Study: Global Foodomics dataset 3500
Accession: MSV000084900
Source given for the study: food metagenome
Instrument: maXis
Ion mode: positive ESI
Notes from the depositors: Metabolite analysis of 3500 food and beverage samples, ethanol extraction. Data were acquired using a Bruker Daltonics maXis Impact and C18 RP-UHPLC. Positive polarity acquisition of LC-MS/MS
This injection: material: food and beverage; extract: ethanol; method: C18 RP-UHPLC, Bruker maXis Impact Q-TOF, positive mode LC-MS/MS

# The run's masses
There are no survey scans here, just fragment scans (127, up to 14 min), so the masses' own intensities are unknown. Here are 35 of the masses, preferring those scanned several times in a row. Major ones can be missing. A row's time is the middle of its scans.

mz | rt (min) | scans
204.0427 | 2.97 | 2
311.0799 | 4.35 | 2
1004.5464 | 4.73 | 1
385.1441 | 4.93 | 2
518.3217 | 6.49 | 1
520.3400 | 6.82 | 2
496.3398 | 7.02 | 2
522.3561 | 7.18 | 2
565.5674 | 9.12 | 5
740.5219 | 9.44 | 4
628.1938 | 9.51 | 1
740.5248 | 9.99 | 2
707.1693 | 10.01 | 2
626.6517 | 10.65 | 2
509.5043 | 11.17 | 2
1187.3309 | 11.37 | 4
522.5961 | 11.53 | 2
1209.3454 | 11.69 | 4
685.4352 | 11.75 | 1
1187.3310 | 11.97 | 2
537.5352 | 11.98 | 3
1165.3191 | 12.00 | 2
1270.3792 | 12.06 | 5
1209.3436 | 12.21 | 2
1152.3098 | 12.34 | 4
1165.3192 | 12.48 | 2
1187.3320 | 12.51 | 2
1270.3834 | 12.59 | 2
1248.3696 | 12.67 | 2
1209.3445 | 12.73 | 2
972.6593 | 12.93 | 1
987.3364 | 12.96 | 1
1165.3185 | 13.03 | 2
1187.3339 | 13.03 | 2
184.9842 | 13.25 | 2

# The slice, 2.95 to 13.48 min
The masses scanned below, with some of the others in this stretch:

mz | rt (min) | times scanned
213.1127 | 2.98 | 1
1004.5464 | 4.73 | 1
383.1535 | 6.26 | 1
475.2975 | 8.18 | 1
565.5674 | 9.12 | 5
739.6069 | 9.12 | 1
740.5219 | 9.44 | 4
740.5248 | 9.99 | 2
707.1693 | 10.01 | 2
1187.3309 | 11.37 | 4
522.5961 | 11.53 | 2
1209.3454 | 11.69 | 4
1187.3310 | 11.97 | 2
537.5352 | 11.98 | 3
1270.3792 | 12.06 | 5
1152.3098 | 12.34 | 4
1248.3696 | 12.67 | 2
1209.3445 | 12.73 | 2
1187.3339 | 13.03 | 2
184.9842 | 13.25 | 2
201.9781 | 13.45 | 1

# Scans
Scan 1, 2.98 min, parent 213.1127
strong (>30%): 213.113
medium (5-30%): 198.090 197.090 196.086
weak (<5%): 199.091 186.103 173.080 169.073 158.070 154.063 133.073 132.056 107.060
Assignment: C12H13N4+; most likely C12H12N4 as [M+H]+. No structure assigned. This scan alone may not settle the call. (p = 0.93).
Peaks:
- 213.113: C12H13N4+ precursor
- 198.090: C11H10N4+•
- 196.086: C12H10N3+
- 158.070: C9H8N3+
- 132.056: C7H6N3+
- 107.060: C6H7N2+
Possible structures for C12H12N4 [M+H]+ (probability):
- Cc1cc2ncccc2c2nc(N)n(C)c12: 0.42
- something else: 0.58

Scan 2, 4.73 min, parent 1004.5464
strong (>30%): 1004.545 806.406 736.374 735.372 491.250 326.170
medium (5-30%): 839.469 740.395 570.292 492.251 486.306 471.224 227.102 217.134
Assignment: Best ion formula, uncertain: C51H74N9O12+. (p = 0.58)

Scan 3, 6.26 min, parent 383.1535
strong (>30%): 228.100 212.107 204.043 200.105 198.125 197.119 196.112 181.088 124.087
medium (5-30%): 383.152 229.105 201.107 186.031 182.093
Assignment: Best ion formula, uncertain: C20H23N4O2S+. (p = 0.78). Class: Benzene and substituted derivatives.
Peaks:
- 383.152: C20H23N4O2S+ precursor
- 228.100: C14H14NO2+
- 212.107: C9H16N4S+•
- 200.105: C13H14NO+
- 197.119: C14H15N+•
- 196.112: C14H14N+
- 186.031: C6H8N3O2S+
- 124.087: C6H10N3+

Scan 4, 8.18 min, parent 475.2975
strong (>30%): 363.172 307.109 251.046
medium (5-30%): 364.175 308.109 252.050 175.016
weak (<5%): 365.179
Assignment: C28H44O4P+; most likely C28H43O4P as [M+H]+. No structure assigned. (p = 0.90). Class: Organic phosphoric acids and derivatives.
Peaks:
- 307.109: C16H20O4P+

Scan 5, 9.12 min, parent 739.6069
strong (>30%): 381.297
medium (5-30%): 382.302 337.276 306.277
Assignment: Best ion formula, uncertain: C42H84NaO8+. (p = 0.88).
Peaks:
- 381.297: C23H41O4+

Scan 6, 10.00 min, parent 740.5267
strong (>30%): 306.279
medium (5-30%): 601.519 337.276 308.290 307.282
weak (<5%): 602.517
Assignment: Tentatively LNAPE 18:2/N-18:2, CCCCCC=CCC=CCCCCCCCC(=O)NCCOP(=O)(O)OCC(O)COC(=O)CCCCCCCC=CCC=CCCCCC or a related isomer (C41H74NO8P, [M+H]+). (p = 0.63).
Peaks:
- 337.276: C24H35N+•
- 306.279: C20H36NO+

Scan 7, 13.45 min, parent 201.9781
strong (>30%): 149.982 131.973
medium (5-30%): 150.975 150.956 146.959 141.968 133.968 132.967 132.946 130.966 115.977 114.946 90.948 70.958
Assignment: Reads as inorganic or metal-containing ion. (p = 0.80)

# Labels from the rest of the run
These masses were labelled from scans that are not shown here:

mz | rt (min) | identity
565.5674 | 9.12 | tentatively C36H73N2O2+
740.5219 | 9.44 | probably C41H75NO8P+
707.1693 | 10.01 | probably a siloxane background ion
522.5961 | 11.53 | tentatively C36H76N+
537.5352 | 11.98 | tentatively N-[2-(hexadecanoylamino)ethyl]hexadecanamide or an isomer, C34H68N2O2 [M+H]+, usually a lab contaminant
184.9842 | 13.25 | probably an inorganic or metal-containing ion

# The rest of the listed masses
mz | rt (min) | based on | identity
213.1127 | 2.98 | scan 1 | probably C12H12N4 [M+H]+
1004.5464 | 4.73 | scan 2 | tentatively C51H74N9O12+
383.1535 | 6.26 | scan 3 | tentatively C20H23N4O2S+
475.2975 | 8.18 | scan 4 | probably C28H43O4P [M+H]+
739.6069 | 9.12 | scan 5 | tentatively C42H84NaO8+
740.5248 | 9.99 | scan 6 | tentatively LNAPE 18:2/N-18:2 or an isomer, C41H74NO8P [M+H]+
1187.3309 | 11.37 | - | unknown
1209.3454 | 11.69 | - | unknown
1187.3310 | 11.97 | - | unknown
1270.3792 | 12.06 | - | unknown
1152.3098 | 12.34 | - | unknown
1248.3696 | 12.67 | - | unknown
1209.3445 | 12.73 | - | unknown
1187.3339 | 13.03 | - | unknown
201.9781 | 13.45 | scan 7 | probably an inorganic or metal-containing ion